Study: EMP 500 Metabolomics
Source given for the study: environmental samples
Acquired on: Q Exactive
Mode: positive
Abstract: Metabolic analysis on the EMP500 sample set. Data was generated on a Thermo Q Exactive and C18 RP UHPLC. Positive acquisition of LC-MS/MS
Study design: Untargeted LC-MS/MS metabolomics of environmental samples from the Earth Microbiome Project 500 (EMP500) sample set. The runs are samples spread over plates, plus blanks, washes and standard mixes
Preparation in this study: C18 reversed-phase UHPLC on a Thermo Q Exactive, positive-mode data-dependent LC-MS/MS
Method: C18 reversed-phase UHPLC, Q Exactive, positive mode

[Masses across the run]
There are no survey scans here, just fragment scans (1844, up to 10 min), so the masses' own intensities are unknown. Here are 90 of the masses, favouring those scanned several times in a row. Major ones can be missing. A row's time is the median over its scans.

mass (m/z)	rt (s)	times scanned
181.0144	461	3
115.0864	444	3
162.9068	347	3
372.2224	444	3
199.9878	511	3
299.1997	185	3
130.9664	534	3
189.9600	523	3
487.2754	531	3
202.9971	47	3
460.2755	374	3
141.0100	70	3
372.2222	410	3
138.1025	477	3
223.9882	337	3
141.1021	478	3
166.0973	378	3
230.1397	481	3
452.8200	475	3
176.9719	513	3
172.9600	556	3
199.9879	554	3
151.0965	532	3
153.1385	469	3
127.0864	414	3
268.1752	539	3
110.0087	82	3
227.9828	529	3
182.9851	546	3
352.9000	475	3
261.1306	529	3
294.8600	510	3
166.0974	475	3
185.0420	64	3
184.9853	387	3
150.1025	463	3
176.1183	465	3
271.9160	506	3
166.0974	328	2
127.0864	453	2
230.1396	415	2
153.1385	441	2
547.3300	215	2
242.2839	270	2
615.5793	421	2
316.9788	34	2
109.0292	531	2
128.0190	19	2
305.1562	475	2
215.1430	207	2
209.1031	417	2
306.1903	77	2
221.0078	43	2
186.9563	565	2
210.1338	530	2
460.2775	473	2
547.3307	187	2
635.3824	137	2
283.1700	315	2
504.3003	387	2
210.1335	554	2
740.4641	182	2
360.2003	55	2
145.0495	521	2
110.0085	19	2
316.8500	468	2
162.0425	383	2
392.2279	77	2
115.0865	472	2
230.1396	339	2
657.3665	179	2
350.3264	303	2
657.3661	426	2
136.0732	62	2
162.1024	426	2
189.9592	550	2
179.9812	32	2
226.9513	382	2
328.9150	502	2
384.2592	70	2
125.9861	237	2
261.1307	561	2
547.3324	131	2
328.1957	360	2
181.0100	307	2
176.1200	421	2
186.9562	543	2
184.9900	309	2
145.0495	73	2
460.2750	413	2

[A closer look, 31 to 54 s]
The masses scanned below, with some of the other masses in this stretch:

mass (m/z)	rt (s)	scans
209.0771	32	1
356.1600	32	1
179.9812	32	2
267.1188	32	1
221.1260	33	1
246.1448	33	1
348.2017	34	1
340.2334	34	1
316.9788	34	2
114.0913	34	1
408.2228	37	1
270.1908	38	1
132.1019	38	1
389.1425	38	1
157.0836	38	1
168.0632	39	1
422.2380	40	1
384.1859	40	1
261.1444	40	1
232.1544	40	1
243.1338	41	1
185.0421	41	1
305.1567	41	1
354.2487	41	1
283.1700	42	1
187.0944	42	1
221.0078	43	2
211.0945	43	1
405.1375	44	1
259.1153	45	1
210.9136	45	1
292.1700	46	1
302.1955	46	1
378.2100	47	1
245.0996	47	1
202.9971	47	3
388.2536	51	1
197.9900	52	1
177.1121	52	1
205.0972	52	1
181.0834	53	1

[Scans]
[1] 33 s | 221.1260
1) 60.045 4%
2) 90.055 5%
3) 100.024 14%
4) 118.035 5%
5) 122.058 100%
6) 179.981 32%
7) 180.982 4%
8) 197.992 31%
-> Ion formula C10H18N2NaO2+; adduct and structure open. This ion alone may not settle the call. (p = 0.96).
Peak assignments: 122.058 = C5H9NNaO+ | 90.055 = C3H8NO2+ | 60.045 = C2H6NO+

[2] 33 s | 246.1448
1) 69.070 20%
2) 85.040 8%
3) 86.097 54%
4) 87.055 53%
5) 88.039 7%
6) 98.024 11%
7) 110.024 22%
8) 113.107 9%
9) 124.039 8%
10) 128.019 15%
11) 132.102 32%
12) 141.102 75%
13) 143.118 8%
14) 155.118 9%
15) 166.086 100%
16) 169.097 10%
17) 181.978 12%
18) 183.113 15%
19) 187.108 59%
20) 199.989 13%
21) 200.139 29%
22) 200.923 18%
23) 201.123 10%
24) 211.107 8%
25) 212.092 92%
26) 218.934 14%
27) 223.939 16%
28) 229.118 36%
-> Likely formula C10H19N3O4 ([M+H]+, ion C10H20N3O4+). (p = 0.97).
Candidates for C10H19N3O4 [M+H]+, with the chance of each: 0.18 Asparaginyl-Isoleucine, CCC(C)C(NC(=O)C(N)CC(N)=O)C(=O)O | 0.04 Asn-Leu, CC(C)CC(NC(=O)C(N)CC(N)=O)C(=O)O | 0.78 not listed
Peak assignments: 229.118 = C10H17N2O4+ | 211.107 = C10H15N2O3+ | 201.123 = C9H17N2O3+ | 200.139 = C9H18N3O2+ | 187.108 = C8H15N2O3+ | 183.113 = C9H15N2O2+ | 169.097 = C8H13N2O2+ | 166.086 = C9H12NO2+ | 155.118 = C8H15N2O+ | 143.118 = C7H15N2O+ | 141.102 = C7H13N2O+ | 132.102 = C6H14NO2+ | 124.039 = C6H6NO2+ | 113.107 = C6H13N2+ | 110.024 = C5H4NO2+ | 98.024 = C4H4NO2+ | 88.039 = C3H6NO2+ | 87.055 = C3H7N2O+ | 86.097 = C5H12N+ | 85.040 = C3H5N2O+ | 69.070 = C5H9+

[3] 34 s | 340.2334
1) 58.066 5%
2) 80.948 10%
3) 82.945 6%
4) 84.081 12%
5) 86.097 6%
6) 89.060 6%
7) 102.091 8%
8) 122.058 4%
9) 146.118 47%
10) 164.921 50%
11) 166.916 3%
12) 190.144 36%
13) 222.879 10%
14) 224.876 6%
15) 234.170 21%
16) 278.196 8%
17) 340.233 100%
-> Ion formula probably C15H34NO7+. (p = 0.70).
Peak assignments: 340.233 = precursor | 278.196 = C13H28NO5+ | 234.170 = C11H24NO4+ | 190.144 = C9H20NO3+ | 146.118 = C7H16NO2+ | 102.091 = C5H12NO+ | 89.060 = C4H9O2+ | 86.097 = C5H12N+ | 84.081 = C5H10N+ | 58.066 = C3H8N+

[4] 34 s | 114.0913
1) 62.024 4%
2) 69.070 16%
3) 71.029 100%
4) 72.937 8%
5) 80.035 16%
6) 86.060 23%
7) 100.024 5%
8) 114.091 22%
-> Ion formula probably C6H12NO+. Some main peaks are unassigned, so the spectrum may be mixed.

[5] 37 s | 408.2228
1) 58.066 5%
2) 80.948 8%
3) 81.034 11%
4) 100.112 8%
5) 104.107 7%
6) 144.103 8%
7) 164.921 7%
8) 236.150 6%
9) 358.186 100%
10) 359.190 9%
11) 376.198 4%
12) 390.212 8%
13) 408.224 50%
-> Ion formula probably C18H34NO9+. (p = 0.51).
Peak assignments: 408.224 = precursor | 390.212 = C18H32NO8+ | 358.186 = C17H28NO7+ | 236.150 = C10H22NO5+ | 144.103 = C7H14NO2+ | 104.107 = C5H14NO+ | 100.112 = C6H14N+ | 81.034 = C5H5O+ | 58.066 = C3H8N+

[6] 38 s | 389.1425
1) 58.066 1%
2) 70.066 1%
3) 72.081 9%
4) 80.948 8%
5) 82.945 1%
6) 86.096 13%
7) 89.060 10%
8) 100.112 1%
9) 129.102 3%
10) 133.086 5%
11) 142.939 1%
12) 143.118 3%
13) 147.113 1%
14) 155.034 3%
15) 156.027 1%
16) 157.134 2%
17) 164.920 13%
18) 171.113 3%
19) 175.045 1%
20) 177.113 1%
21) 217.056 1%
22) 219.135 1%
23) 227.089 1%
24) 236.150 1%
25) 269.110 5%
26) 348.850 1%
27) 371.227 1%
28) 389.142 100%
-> Small ions: 171.113 C8H15N2O2+, 147.113 C6H15N2O2+, 143.118 C7H15N2O+, 129.102 C6H13N2O+, 100.112 C6H14N+, 89.060 C4H9O2+, 86.096 C5H12N+, 72.081 C4H10N+, 70.066 C4H8N+, 58.066 C3H8N+. No formula scored well. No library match.

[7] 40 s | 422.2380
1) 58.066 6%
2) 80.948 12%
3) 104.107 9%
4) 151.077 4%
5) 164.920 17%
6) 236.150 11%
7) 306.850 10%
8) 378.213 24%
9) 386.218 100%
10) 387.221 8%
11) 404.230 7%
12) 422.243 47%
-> Losses from the precursor: 2 H2O to 386.218. Ranked ion formulas (unconfirmed): C19H36NO9+ 0.86. Top candidate: [M+H]+ of C19H35NO9. If C19H36NO9+: assigned ions: 386.218 C19H32NO7+, 378.213 C17H32NO8+, 236.150 C10H22NO5+, 104.107 C5H14NO+, 58.066 C3H8N+. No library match.

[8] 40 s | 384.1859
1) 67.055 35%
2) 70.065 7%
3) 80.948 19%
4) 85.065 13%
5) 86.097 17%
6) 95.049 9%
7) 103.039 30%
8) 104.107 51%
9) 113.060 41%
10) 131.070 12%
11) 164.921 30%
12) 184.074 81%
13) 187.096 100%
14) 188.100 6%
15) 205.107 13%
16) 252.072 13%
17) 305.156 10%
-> Small ions: 131.070 C6H11O3+, 113.060 C6H9O2+, 104.107 C5H14NO+, 103.039 C4H7O3+, 95.049 C6H7O+, 86.097 C5H12N+, 85.065 C5H9O+, 70.065 C4H8N+, 67.055 C5H7+. No formula scored well. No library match.

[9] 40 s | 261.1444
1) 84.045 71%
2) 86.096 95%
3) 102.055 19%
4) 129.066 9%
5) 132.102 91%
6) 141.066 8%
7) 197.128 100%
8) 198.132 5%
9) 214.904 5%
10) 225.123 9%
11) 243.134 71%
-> Likely formula C11H20N2O5 ([M+H]+, ion C11H21N2O5+). (p = 0.98). Likely class: Carboxylic acids and derivatives.
Candidates for C11H20N2O5 [M+H]+, with the chance of each: 0.43 glutamylisoleucine, CCC(C)C(NC(=O)C(N)CCC(=O)O)C(=O)O | 0.03 Glu-Leu, CC(C)CC(NC(=O)C(N)CCC(=O)O)C(=O)O | 0.03 gamma-Glu-Ile, CCC(C)C(NC(=O)CCC(N)C(=O)O)C(=O)O | 0.51 not listed
Peak assignments: 243.134 = C11H19N2O4+ | 225.123 = C11H17N2O3+ | 197.128 = C10H17N2O2+ | 141.066 = C6H9N2O2+ | 132.102 = C6H14NO2+ | 129.066 = C5H9N2O2+ | 102.055 = C4H8NO2+ | 86.096 = C5H12N+ | 84.045 = C4H6NO+

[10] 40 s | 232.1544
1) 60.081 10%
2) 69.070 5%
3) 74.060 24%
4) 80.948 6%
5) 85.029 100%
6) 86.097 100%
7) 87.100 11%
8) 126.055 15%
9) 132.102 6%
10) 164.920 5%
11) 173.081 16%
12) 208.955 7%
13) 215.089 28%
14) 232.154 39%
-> Level 3: CAR 4:0 | C11H21NO4 | [M+H]+. Branching and the place of the chain on the backbone are not determined.
Peak assignments: 232.154 = precursor | 173.081 = C8H13O4+ | 132.102 = C6H14NO2+ | 126.055 = C6H8NO2+ | 86.097 = C5H12N+ | 85.029 = C4H5O2+ | 74.060 = C3H8NO+ | 69.070 = C5H9+ | 60.081 = C3H10N+

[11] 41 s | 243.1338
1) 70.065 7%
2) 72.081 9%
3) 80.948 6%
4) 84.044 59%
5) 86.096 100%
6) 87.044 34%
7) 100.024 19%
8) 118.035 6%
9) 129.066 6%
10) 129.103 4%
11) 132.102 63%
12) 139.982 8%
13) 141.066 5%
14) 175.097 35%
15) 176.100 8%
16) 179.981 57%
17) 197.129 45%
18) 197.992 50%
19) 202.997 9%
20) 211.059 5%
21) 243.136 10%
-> Appears at about the same time as scan 9, and the two masses fit one molecule, C11H20N2O5, as [M+H]+ there and [M+H-H2O]+ here. The ion is then C11H19N2O4+.
Candidates for C11H18N2O4 [M+H]+, with the chance of each: 0.15 Pyroglutamylleucine, CC(C)CC(NC(=O)C1CCC(=O)N1)C(=O)O | 0.07 PyroglutamylIsoleucine, CCC(C)C(NC(=O)C1CCC(=O)N1)C(=O)O | 0.78 not listed
Peak assignments: 243.136 = precursor | 197.129 = C10H17N2O2+ | 175.097 = C8H15O4+ | 141.066 = C6H9N2O2+ | 132.102 = C6H14NO2+ | 129.103 = C6H13N2O+ | 129.066 = C5H9N2O2+ | 87.044 = C4H7O2+ | 86.096 = C5H12N+ | 84.044 = C4H6NO+ | 72.081 = C4H10N+ | 70.065 = C4H8N+

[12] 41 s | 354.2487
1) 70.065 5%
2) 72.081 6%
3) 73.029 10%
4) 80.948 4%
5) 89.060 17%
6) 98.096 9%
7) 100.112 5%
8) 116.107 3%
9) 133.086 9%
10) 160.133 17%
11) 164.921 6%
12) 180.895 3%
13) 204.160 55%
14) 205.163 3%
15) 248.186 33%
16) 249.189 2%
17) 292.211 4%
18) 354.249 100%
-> Ion formula probably C16H36NO7+. (p = 0.51).
Peak assignments: 354.249 = precursor | 292.211 = C14H30NO5+ | 248.186 = C12H26NO4+ | 204.160 = C10H22NO3+ | 160.133 = C8H18NO2+ | 116.107 = C6H14NO+ | 100.112 = C6H14N+ | 98.096 = C6H12N+ | 89.060 = C4H9O2+ | 73.029 = C3H5O2+ | 72.081 = C4H10N+ | 70.065 = C4H8N+

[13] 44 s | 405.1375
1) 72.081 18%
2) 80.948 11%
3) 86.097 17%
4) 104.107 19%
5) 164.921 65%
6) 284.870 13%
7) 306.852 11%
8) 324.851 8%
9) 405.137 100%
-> Small ions: 104.107 C5H14NO+, 86.097 C5H12N+, 72.081 C4H10N+. No formula scored well. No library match.

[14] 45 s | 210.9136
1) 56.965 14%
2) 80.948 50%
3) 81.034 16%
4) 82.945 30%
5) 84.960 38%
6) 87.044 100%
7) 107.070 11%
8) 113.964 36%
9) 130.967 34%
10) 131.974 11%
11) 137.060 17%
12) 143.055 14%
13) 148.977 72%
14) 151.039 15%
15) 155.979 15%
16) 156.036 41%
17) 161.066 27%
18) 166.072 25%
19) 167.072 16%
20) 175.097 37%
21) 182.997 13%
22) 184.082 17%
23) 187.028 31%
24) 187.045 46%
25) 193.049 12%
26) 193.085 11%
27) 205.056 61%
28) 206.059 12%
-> No formula scored well. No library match.

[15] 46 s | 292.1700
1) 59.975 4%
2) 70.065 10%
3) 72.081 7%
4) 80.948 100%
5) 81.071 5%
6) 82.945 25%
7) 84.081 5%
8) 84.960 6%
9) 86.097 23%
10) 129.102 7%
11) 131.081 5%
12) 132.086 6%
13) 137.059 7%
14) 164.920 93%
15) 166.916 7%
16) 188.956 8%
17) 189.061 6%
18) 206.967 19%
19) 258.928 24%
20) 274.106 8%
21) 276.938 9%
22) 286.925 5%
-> Small ions: 129.102 C6H13N2O+, 86.097 C5H12N+, 84.081 C5H10N+, 72.081 C4H10N+, 70.065 C4H8N+. No formula scored well. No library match.

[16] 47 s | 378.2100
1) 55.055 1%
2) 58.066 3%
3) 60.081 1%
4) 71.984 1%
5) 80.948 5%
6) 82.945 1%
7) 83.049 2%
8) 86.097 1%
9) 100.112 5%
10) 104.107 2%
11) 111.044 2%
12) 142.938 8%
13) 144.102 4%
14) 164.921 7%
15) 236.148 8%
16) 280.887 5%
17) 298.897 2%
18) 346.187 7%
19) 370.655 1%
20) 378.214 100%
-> Small ions: 144.102 C7H14NO2+, 111.044 C6H7O2+, 104.107 C5H14NO+, 100.112 C6H14N+, 86.097 C5H12N+, 83.049 C5H7O+, 60.081 C3H10N+, 58.066 C3H8N+, 55.055 C4H7+. No formula scored well. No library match.

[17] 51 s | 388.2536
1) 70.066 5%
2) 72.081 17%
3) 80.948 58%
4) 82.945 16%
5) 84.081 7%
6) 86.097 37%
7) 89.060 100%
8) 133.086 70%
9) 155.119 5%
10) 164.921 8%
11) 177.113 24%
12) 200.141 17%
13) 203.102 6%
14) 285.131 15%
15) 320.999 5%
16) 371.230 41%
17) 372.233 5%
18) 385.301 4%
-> Ion formula C16H38NO9+; adduct and structure open. (p = 0.99).
Peak assignments: 177.113 = C8H17O4+ | 89.060 = C4H9O2+

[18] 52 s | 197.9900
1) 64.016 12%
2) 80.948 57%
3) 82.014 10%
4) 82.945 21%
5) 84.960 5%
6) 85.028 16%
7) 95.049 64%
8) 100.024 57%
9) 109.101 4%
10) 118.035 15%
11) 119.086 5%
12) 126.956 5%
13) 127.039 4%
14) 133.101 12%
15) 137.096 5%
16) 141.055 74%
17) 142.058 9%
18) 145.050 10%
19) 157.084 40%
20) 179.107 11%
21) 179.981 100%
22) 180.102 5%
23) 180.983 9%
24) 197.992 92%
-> No formula scored well. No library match.

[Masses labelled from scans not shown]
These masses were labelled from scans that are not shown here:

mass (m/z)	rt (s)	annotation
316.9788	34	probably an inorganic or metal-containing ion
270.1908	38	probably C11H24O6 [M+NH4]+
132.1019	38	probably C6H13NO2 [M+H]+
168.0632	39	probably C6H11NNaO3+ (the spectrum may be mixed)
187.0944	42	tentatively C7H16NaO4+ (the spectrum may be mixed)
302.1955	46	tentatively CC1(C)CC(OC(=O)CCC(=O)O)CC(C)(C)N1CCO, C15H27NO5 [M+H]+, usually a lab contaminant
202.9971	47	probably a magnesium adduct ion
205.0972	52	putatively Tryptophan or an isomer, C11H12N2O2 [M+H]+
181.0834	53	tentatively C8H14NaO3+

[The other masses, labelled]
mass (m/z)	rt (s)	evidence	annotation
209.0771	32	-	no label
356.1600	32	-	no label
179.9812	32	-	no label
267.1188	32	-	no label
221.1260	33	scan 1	probably C10H18N2NaO2+
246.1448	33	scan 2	probably C10H19N3O4 [M+H]+
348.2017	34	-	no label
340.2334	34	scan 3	tentatively C15H34NO7+
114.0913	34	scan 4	tentatively C6H12NO+ (the spectrum may be mixed)
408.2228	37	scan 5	tentatively C18H34NO9+
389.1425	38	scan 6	no label
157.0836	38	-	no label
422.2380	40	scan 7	no label
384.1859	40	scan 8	no label
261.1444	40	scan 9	probably C11H20N2O5 [M+H]+
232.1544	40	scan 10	CAR 4:0, C11H21NO4 [M+H]+
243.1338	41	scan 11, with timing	probably [M+H-H2O]+ of the molecule that gives 261.1444 (C11H20N2O5)
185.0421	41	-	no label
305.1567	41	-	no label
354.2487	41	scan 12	tentatively C16H36NO7+
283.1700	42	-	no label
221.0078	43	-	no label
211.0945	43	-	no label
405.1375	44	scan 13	no label
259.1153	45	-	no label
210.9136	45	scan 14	no label
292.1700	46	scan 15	no label
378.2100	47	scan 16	no label
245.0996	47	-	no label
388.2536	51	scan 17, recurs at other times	C16H38NO9+ (perhaps background, or a peak's tail)
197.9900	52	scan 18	no label
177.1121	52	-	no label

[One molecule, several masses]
- At 40 s, 2 masses probably come from one molecule, C11H20N2O5: 261.1444 [M+H]+ and 243.1338 [M+H-H2O]+.